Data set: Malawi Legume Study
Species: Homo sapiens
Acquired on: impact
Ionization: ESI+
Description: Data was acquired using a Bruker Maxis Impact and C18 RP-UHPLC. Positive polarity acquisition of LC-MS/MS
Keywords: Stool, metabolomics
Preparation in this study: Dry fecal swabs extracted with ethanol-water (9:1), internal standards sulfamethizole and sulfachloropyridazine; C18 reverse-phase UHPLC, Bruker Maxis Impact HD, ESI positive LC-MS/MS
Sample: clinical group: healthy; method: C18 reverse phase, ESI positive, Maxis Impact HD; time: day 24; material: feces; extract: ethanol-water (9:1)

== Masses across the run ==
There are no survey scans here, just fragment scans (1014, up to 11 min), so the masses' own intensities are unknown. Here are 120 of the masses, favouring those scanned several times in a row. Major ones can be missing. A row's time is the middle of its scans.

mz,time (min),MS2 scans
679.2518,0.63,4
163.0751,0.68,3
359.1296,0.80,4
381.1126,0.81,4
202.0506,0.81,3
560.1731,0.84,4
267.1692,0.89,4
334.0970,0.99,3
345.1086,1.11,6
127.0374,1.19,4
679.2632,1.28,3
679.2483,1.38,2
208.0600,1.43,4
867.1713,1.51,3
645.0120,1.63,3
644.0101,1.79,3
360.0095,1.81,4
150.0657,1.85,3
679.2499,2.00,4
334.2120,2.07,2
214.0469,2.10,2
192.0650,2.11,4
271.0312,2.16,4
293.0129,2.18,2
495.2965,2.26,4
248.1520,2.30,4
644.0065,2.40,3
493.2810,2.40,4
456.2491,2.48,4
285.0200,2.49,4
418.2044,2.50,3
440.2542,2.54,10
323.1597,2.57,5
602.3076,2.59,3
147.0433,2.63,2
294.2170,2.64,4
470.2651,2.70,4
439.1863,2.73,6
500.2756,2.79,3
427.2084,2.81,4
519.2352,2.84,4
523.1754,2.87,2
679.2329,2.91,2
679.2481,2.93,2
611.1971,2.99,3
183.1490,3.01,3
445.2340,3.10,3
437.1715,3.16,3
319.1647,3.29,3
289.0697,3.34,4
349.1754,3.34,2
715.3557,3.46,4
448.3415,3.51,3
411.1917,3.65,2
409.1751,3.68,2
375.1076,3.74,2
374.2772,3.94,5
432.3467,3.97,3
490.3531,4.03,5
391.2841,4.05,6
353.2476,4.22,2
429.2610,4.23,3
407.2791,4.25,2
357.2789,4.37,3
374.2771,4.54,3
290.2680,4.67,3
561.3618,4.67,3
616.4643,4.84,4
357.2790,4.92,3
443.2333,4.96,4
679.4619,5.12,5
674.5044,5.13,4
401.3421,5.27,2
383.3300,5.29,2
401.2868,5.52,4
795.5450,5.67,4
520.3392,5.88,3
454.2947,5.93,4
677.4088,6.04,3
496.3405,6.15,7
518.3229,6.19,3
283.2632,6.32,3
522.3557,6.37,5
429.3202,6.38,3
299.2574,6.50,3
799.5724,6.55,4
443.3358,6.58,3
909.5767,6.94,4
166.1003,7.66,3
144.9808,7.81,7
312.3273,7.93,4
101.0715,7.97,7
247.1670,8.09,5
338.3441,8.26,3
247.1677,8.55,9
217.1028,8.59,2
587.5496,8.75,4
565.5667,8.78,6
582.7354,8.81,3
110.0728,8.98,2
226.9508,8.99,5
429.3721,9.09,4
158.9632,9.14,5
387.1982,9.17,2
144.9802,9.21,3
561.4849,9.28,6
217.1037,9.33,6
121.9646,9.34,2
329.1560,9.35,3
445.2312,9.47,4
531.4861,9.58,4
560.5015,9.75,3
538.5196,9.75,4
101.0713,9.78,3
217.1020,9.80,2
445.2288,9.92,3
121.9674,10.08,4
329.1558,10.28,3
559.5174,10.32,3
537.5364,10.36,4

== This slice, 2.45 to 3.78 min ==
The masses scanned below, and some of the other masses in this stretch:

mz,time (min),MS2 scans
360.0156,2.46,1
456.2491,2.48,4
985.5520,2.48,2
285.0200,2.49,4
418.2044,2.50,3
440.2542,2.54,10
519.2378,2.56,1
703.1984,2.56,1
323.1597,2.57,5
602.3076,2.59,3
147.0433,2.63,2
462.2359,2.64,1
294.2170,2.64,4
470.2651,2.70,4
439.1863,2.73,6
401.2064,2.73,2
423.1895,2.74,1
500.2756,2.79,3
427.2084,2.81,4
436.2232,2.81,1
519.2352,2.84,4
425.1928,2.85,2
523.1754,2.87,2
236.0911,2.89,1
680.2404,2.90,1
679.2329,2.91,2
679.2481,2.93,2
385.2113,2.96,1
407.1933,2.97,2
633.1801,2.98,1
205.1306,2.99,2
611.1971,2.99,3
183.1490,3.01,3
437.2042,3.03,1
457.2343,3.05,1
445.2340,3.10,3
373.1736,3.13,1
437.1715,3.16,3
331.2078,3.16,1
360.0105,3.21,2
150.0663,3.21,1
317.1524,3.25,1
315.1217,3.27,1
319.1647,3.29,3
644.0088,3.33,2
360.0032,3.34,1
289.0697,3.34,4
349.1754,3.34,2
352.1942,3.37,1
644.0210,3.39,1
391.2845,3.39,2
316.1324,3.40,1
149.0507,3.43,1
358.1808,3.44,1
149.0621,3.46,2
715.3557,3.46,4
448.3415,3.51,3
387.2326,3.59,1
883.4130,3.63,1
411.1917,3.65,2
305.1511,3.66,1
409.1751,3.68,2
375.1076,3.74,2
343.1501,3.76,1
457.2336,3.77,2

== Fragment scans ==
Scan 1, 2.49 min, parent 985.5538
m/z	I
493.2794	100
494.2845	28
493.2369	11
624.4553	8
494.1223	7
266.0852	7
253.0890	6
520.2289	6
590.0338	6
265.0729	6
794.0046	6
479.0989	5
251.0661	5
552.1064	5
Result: Tentative composition C56H73N8O8+. Another ion of the same compound would help confirm this. Estimated probability 0.62.

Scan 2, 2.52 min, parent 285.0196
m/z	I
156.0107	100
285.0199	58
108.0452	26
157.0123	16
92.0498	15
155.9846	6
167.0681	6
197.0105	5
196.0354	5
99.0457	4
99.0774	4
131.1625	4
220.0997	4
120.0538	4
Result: Likely Sulfachloropyridazine, Nc1ccc(S(=O)(=O)Nc2ccc(Cl)nn2)cc1 (C10H9ClN4O2S, [M+H]+). Estimated probability 0.77. Likely class: Benzene and substituted derivatives. A better scan would help confirm this.
Peak formulas, by exact mass:
  92.0498 = C6H6N+ (*c1ccc(N)cc1)
  108.0452 = C6H6NO+
  155.9846 = C6H3ClNO2+
  156.0107 = C6H6NO2S+ (*S(=O)(=O)c1ccc(N)cc1)
  197.0105 = C8H6ClN2O2+ (C2H4N2S lost)
  285.0199 = C10H10ClN4O2S+ precursor
Possible structures for C10H9ClN4O2S [M+H]+ (probability):
  Sulfachloropyridazine, Nc1ccc(S(=O)(=O)Nc2ccc(Cl)nn2)cc1 0.77
  Sulfaclozine, Nc1ccc(S(=O)(=O)Nc2cncc(Cl)n2)cc1 0.10
  other 0.13

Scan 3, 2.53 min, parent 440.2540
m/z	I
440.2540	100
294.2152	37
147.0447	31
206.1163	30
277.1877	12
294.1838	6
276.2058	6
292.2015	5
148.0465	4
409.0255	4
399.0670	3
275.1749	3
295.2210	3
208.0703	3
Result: C25H34N3O4+; most likely C25H33N3O4 as [M+H]+. No structure assigned. A better scan would help confirm this. Estimated probability 0.91.
Peak formulas, by exact mass:
  147.0447 = C9H7O2+
  206.1163 = C12H16NO2+
  208.0703 = C9H10N3O3+
  275.1749 = C16H23N2O2+
  276.2058 = C16H26N3O+
  292.2015 = C16H26N3O2+
  294.1838 = C20H24NO+
  440.2540 = C25H34N3O4+ precursor
Possible structures for C25H33N3O4 [M+H]+ (probability):
  O=C(C=Cc1ccc(O)cc1)NCCCCNCCCNC(=O)CCc1ccc(O)cc1 (in silico) 0.20
  other 0.80

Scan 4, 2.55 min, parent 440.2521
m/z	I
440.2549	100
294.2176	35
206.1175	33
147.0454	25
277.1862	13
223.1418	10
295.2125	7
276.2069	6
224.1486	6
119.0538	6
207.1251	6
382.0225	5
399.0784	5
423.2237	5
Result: C25H34N3O4+; most likely C25H33N3O4 as [M+H]+. No structure assigned. Estimated probability 0.75.
Peak formulas, by exact mass:
  147.0454 = C9H7O2+
  206.1175 = C12H16NO2+
  276.2069 = C16H26N3O+
  294.2176 = C16H28N3O2+
  440.2549 = C25H34N3O4+ precursor
Possible structures for C25H33N3O4 [M+H]+ (probability):
  O=C(C=Cc1ccc(O)cc1)NCCCCNCCCNC(=O)CCc1ccc(O)cc1 (in silico) 0.20
  other 0.80

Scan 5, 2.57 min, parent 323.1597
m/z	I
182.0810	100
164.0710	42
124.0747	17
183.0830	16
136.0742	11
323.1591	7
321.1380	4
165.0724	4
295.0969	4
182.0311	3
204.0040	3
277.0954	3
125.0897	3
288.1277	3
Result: Tentative composition C16H23N2O5+. Estimated probability 0.51.
Peak formulas, by exact mass:
  124.0747 = C7H10NO+
  164.0710 = C9H10NO2+
  182.0810 = C9H12NO3+
  323.1591 = C16H23N2O5+ precursor

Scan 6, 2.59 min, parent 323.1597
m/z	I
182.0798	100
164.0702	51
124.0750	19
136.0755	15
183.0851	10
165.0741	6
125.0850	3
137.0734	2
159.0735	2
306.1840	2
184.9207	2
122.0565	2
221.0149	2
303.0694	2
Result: Tentative composition C16H23N2O5+. Estimated probability 0.51.
Peak formulas, by exact mass:
  124.0750 = C7H10NO+
  136.0755 = C8H10NO+
  164.0702 = C9H10NO2+
  182.0798 = C9H12NO3+

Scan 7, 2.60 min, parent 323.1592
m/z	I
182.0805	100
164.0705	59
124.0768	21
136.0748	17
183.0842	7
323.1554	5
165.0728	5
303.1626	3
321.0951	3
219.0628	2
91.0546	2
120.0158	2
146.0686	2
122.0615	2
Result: Tentative composition C16H23N2O5+. Estimated probability 0.51.
Peak formulas, by exact mass:
  124.0768 = C7H10NO+
  136.0748 = C8H10NO+
  164.0705 = C9H10NO2+
  182.0805 = C9H12NO3+

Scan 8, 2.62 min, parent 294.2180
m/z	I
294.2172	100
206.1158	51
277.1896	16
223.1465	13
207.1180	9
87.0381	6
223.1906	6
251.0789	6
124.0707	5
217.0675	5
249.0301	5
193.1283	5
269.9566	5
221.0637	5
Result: C16H28N3O2+; most likely C16H27N3O2 as [M+H]+. No structure assigned.

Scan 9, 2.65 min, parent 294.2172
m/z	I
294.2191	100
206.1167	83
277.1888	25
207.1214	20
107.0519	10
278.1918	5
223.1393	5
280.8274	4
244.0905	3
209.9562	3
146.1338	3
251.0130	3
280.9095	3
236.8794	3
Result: C16H28N3O2+; most likely C16H27N3O2 as [M+H]+. No structure assigned. A better scan would help confirm this. Estimated probability 0.70.
Peak formulas, by exact mass:
  206.1167 = C12H16NO2+ (C4H12N2 lost)
  294.2191 = C16H28N3O2+ precursor

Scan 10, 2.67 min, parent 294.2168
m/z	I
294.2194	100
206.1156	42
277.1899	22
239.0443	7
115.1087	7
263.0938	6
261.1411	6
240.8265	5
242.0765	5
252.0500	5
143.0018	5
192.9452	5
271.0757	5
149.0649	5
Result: The ion is C16H28N3O2+. A better scan would help confirm this.

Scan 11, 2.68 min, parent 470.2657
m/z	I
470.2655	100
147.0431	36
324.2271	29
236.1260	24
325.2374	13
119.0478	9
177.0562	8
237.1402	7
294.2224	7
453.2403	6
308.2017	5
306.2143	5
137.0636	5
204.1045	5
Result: Tentative composition C26H36N3O5+. A better scan would help confirm this. Estimated probability 0.82.
Peak formulas, by exact mass:
  177.0562 = C10H9O3+
  236.1260 = C8H18N3O5+
  237.1402 = C16H17N2+
  294.2224 = C21H28N+
  308.2017 = C21H26NO+
  324.2271 = C17H30N3O3+
  453.2403 = C26H33N2O5+ (NH3 lost)
  470.2655 = C26H36N3O5+ precursor

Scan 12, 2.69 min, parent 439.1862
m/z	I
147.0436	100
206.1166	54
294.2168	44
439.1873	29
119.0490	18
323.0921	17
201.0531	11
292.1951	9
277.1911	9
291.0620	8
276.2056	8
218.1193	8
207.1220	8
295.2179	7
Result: Tentative composition C24H27N2O6+. A better scan would help confirm this. Estimated probability 0.70.
Peak formulas, by exact mass:
  119.0490 = C8H7O+
  147.0436 = C9H7O2+
  201.0531 = C12H9O3+
  206.1166 = C12H16NO2+
  218.1193 = C13H16NO2+
  291.0620 = C13H11N2O6+
  323.0921 = C19H15O5+
  439.1873 = C24H27N2O6+ precursor

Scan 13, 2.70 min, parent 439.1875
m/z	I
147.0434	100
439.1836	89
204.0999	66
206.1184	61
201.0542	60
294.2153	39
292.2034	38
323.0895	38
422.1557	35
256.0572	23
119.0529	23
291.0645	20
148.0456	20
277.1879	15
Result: Tentative composition C24H27N2O6+. A better scan would help confirm this. Estimated probability 0.73.
Peak formulas, by exact mass:
  147.0434 = C9H7O2+
  201.0542 = C12H9O3+
  206.1184 = C12H16NO2+
  291.0645 = C18H11O4+
  323.0895 = C19H15O5+
  439.1836 = C24H27N2O6+ precursor

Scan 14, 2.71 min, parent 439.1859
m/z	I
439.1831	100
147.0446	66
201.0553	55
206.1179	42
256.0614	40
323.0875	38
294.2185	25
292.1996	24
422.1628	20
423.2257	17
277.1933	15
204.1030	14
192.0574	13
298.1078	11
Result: Tentative composition C24H27N2O6+. A better scan would help confirm this. Estimated probability 0.73.
Peak formulas, by exact mass:
  147.0446 = C9H7O2+
  201.0553 = C12H9O3+
  204.1030 = C12H14NO2+
  206.1179 = C12H16NO2+
  256.0614 = C14H10NO4+
  298.1078 = C17H16NO4+
  422.1628 = C24H24NO6+ (NH3 lost)
  439.1831 = C24H27N2O6+ precursor

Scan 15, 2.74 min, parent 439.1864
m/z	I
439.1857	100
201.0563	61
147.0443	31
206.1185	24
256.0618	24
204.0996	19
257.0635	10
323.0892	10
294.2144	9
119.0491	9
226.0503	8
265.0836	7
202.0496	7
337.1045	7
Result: C24H27N2O6+; most likely C24H26N2O6 as [M+H]+. No structure assigned. A better scan would help confirm this. Estimated probability 0.70.
Peak formulas, by exact mass:
  119.0491 = C8H7O+
  147.0443 = C9H7O2+
  201.0563 = C12H9O3+
  202.0496 = C11H8NO3+
  206.1185 = C12H16NO2+
  226.0503 = C13H8NO3+
  256.0618 = C14H10NO4+
  265.0836 = C12H13N2O5+
  323.0892 = C19H15O5+
  337.1045 = C20H17O5+
  439.1857 = C24H27N2O6+ precursor

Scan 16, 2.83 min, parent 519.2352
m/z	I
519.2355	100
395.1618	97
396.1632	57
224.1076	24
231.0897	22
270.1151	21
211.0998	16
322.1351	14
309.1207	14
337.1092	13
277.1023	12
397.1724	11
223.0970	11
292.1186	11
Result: Unassigned.

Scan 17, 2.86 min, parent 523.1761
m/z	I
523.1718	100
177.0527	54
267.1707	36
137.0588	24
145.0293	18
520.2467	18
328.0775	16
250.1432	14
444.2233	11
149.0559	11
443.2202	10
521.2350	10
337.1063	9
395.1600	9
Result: C24H31N2O9S+; most likely C24H30N2O9S as [M+H]+. No structure assigned. Estimated probability 0.87. Likely class: Cinnamic acids and derivatives. A better scan would help confirm this.
Peak formulas, by exact mass:
  137.0588 = C8H9O2+
  145.0293 = C9H5O2+
  149.0559 = C4H9N2O4+
  250.1432 = C14H20NO3+
  267.1707 = C14H23N2O3+
  328.0775 = C21H14NOS+
  395.1600 = C22H23N2O5+
  443.2202 = C24H31N2O6+ (SO3 lost)
  523.1718 = C24H31N2O9S+ precursor
Possible structures for C24H30N2O9S [M+H]+ (probability):
  COc1cc(CCC(=O)NCCCCNC(=O)C=Cc2ccc(OS(=O)(=O)O)c(OC)c2)ccc1O (in silico) 0.15
  other 0.85

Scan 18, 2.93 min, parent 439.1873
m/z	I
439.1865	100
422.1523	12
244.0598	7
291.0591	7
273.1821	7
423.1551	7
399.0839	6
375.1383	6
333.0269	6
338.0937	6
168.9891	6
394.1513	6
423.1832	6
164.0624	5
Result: Tentative composition C24H27N2O6+. A better scan would help confirm this.

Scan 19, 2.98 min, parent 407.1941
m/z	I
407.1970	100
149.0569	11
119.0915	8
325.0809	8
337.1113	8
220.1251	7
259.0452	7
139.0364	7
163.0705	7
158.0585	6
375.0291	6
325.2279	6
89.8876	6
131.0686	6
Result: Tentative composition C22H28N2NaO4+. Another ion of the same compound would help confirm this.

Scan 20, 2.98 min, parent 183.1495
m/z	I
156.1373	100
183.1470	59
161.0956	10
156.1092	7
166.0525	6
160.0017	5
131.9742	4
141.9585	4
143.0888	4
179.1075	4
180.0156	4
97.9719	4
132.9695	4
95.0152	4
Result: Precursor loses HCN to 156.1373. Formula candidates: C10H19N2O+, score 0.10.

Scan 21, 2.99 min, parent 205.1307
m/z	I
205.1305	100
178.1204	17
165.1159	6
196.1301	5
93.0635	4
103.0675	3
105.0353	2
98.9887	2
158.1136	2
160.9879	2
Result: Tentative composition C10H18N2NaO+. A better scan would help confirm this. Estimated probability 0.88.
Peak formulas, by exact mass:
  178.1204 = C9H17NNaO+ (HCN lost)
  205.1305 = C10H18N2NaO+ precursor

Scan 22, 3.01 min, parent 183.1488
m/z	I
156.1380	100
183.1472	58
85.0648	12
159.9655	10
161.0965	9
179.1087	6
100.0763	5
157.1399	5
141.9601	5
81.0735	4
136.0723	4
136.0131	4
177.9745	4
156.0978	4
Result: Precursor loses HCN to 156.1380. Formula candidates: C10H19N2O+, score 0.14.

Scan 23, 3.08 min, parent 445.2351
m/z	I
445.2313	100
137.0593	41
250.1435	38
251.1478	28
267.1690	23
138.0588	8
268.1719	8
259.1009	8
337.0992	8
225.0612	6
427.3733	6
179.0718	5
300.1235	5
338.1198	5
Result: Tentative composition C24H33N2O6+. Estimated probability 0.59.
Peak formulas, by exact mass:
  137.0593 = C8H9O2+
  179.0718 = C10H11O3+
  250.1435 = C14H20NO3+
  251.1478 = C11H23O6+
  267.1690 = C14H23N2O3+
  300.1235 = C17H18NO4+
  445.2313 = C24H33N2O6+ precursor
Possible structures for C24H32N2O6 [M+H]+ (probability):
  JBIR-94, COc1cc(CCC(=O)NCCCCNC(=O)CCc2ccc(O)c(OC)c2)ccc1O 0.38
  other 0.62

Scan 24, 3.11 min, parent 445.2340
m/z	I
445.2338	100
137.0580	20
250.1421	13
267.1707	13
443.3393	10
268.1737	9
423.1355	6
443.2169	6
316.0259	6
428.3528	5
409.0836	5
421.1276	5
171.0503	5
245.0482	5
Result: Tentative composition C24H33N2O6+.

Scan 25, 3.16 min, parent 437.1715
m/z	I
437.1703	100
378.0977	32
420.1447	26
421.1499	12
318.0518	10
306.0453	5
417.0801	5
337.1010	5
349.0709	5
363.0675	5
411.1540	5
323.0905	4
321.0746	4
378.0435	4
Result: Tentative composition C24H25N2O6+. A better scan would help confirm this. Estimated probability 0.68.
Peak formulas, by exact mass:
  321.0746 = C19H13O5+
  323.0905 = C19H15O5+
  349.0709 = C20H13O6+ (C4H12N2 lost)
  378.0977 = C21H16NO6+ (C3H9N lost)
  411.1540 = C22H23N2O6+ (C2H2 lost)
  420.1447 = C24H22NO6+ (NH3 lost)
  437.1703 = C24H25N2O6+ precursor

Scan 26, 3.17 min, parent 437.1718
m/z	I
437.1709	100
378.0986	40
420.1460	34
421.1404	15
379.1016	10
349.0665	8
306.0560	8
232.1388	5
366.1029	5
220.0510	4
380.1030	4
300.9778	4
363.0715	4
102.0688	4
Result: Tentative composition C24H25N2O6+. A better scan would help confirm this. Estimated probability 0.75.
Peak formulas, by exact mass:
  378.0986 = C21H16NO6+ (C3H9N lost)
  420.1460 = C24H22NO6+ (NH3 lost)
  421.1404 = C23H21N2O6+ (CH4 lost)
  437.1709 = C24H25N2O6+ precursor

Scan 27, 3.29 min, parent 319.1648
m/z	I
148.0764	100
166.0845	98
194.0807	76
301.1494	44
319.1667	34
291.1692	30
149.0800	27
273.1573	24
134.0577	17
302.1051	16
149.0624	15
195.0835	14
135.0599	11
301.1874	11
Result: Tentative composition C17H23N2O4+. A better scan would help confirm this.

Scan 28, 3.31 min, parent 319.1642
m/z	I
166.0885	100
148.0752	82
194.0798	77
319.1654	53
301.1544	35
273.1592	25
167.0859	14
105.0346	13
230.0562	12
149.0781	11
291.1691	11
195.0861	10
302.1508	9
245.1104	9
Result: C17H23N2O4+; most likely C17H22N2O4 as [M+H]+. No structure assigned. Estimated probability 0.90.
Peak formulas, by exact mass:
  105.0346 = C7H5O+
  148.0752 = C9H10NO+
  167.0859 = C13H11+
  194.0798 = C10H12NO3+
  273.1592 = C16H21N2O2+ (CH2O2 lost)
  291.1691 = C16H23N2O3+ (CO lost)
  301.1544 = C17H21N2O3+ (H2O lost)
  319.1654 = C17H23N2O4+ precursor

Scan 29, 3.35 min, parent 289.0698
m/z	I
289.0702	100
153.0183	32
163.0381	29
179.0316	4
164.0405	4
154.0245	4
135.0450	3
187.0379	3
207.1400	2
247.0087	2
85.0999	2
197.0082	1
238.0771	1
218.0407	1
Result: C15H13O6+; most likely C15H12O6 as [M+H]+. No structure assigned. A better scan would help confirm this. Estimated probability 0.80.
Peak formulas, by exact mass:
  135.0450 = C8H7O2+
  153.0183 = C7H5O4+
  163.0381 = C9H7O3+
  187.0379 = C11H7O3+
  197.0082 = C8H5O6+ (C7H8 lost)
  289.0702 = C15H13O6+ precursor
Possible structures for C15H12O6 [M+H]+ (probability):
  2',3,4,4',6'-pentahydroxychalcone, O=C(C=Cc1ccc(O)c(O)c1)c1c(O)cc(O)cc1O 0.06
  Okanin, O=C(C=Cc1ccc(O)c(O)c1)c1ccc(O)c(O)c1O 0.04
  other 0.90

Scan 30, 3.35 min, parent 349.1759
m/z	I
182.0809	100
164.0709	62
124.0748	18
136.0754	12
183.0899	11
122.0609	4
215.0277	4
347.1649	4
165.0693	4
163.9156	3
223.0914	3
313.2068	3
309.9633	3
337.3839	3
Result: C18H25N2O5+; most likely C18H24N2O5 as [M+H]+. No structure assigned. A better scan would help confirm this. Estimated probability 0.71.
Peak formulas, by exact mass:
  122.0609 = C7H8NO+
  124.0748 = C7H10NO+
  136.0754 = C8H10NO+
  164.0709 = C9H10NO2+
  182.0809 = C9H12NO3+

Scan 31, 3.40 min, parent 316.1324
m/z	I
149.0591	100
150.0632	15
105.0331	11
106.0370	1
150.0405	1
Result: Formula candidates: C13H22N3O4S+, score 0.14.

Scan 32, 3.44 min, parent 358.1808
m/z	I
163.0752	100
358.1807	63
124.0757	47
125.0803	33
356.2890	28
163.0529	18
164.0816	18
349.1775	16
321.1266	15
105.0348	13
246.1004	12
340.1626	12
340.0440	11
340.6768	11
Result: No annotation.

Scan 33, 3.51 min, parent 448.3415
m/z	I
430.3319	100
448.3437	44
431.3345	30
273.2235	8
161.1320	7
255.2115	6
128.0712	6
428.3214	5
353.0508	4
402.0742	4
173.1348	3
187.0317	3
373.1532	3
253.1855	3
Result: The ion is C27H46NO4+. Estimated probability 0.98. Likely class: Steroids and steroid derivatives. A better scan would help confirm this.
Peak formulas, by exact mass:
  128.0712 = C6H10NO2+
  161.1320 = C12H17+
  255.2115 = C19H27+
  273.2235 = C19H29O+
  430.3319 = C27H44NO3+ (H2O lost)
  448.3437 = C27H46NO4+ precursor

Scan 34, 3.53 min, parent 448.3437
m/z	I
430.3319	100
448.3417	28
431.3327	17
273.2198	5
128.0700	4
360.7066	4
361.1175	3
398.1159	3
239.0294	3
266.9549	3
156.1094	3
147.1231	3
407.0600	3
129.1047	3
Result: The ion is C27H46NO4+. Estimated probability 0.98. Likely class: Steroids and steroid derivatives. A better scan would help confirm this.
Peak formulas, by exact mass:
  128.0700 = C6H10NO2+
  273.2198 = C19H29O+
  430.3319 = C27H44NO3+ (H2O lost)
  448.3417 = C27H46NO4+ precursor

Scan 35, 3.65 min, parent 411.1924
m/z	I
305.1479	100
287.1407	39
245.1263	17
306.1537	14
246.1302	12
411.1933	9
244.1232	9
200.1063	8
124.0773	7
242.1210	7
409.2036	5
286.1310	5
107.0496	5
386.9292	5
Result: [M+H]+ of C23H26N2O5; best candidate, uncertain: COc1cc(C=CC(=O)NCCCCNC(=O)C=Cc2ccc(O)cc2)ccc1O. A better scan would help confirm this. Estimated probability 0.53.
Peak formulas, by exact mass:
  107.0496 = C7H7O+
  200.1063 = C13H14NO+
  287.1407 = C16H19N2O3+
  305.1479 = C16H21N2O4+
  411.1933 = C23H27N2O5+ precursor
Possible structures for C23H26N2O5 [M+H]+ (probability):
  COc1cc(C=CC(=O)NCCCCNC(=O)C=Cc2ccc(O)cc2)ccc1O 0.53
  Coumaroyl feruloylputrescine, COc1cc(C=CC(=O)N(CCCCN)C(=O)C=Cc2ccc(O)cc2)ccc1O 0.03
  other 0.44

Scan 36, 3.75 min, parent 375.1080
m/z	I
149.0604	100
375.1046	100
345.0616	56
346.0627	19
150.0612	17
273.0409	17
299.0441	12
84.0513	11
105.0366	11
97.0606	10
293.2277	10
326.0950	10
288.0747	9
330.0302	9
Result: Tentative composition C19H19O8+. A better scan would help confirm this. Estimated probability 0.70.
Peak formulas, by exact mass:
  149.0604 = C9H9O2+
  273.0409 = C14H9O6+
  345.0616 = C17H13O8+ (C2H6 lost)
  375.1046 = C19H19O8+ precursor

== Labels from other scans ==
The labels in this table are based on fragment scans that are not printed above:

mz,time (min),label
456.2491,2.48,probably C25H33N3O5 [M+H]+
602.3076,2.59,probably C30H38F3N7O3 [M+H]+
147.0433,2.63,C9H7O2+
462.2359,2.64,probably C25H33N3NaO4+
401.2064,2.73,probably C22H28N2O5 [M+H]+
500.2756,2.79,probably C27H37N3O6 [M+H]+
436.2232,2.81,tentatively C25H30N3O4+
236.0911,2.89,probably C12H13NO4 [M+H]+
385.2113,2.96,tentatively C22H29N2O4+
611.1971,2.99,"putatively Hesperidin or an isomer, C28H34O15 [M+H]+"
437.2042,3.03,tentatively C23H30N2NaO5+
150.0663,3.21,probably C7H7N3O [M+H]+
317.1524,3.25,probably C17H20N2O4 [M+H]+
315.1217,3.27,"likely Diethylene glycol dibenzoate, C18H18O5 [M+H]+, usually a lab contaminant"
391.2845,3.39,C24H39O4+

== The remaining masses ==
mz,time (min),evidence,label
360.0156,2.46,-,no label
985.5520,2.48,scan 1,tentatively C56H73N8O8+
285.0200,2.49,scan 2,"likely Sulfachloropyridazine, C10H9ClN4O2S [M+H]+, often an added standard"
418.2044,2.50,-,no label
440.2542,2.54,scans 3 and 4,probably C25H33N3O4 [M+H]+
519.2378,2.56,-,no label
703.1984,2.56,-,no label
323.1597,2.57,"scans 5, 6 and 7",tentatively C16H23N2O5+
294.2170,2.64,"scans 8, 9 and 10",probably C16H27N3O2 [M+H]+
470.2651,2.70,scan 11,tentatively C26H36N3O5+
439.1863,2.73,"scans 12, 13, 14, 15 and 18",probably C24H26N2O6 [M+H]+
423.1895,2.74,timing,probably [M+Na]+ of the molecule that gives 401.2064 (C22H28N2O5)
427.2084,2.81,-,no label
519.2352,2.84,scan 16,no label
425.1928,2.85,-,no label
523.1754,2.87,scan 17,probably C24H30N2O9S [M+H]+
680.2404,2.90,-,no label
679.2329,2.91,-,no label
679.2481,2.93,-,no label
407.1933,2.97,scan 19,tentatively C22H28N2NaO4+
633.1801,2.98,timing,probably [M+Na]+ of the molecule that gives 611.1971 (putatively Hesperidin or an isomer)
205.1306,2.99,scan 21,tentatively C10H18N2NaO+
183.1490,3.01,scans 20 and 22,no label
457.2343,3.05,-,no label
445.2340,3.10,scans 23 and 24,tentatively C24H33N2O6+
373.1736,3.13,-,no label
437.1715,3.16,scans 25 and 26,tentatively C24H25N2O6+
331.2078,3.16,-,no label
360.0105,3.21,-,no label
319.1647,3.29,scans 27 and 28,probably C17H22N2O4 [M+H]+
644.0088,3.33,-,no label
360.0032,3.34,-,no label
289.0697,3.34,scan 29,probably C15H12O6 [M+H]+
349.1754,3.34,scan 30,probably C18H24N2O5 [M+H]+
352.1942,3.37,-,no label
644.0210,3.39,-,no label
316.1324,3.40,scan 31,no label
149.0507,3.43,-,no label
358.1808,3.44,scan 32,no label
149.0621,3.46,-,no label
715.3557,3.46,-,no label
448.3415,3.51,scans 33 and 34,probably C27H46NO4+
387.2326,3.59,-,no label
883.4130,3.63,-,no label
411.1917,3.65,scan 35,"tentatively COc1cc(C=CC(=O)NCCCCNC(=O)C=Cc2ccc(O)cc2)ccc1O, C23H26N2O5 [M+H]+"
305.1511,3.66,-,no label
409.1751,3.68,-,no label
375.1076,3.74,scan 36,tentatively C19H19O8+
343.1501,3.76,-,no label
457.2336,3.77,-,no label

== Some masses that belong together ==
- At 2.73 min, 2 masses probably come from one molecule, C22H28N2O5: 401.2064 [M+H]+ and 423.1895 [M+Na]+.
- At 2.99 min, 2 masses probably come from one molecule, putatively Hesperidin or an isomer (C28H34O15): 611.1971 [M+H]+ and 633.1801 [M+Na]+.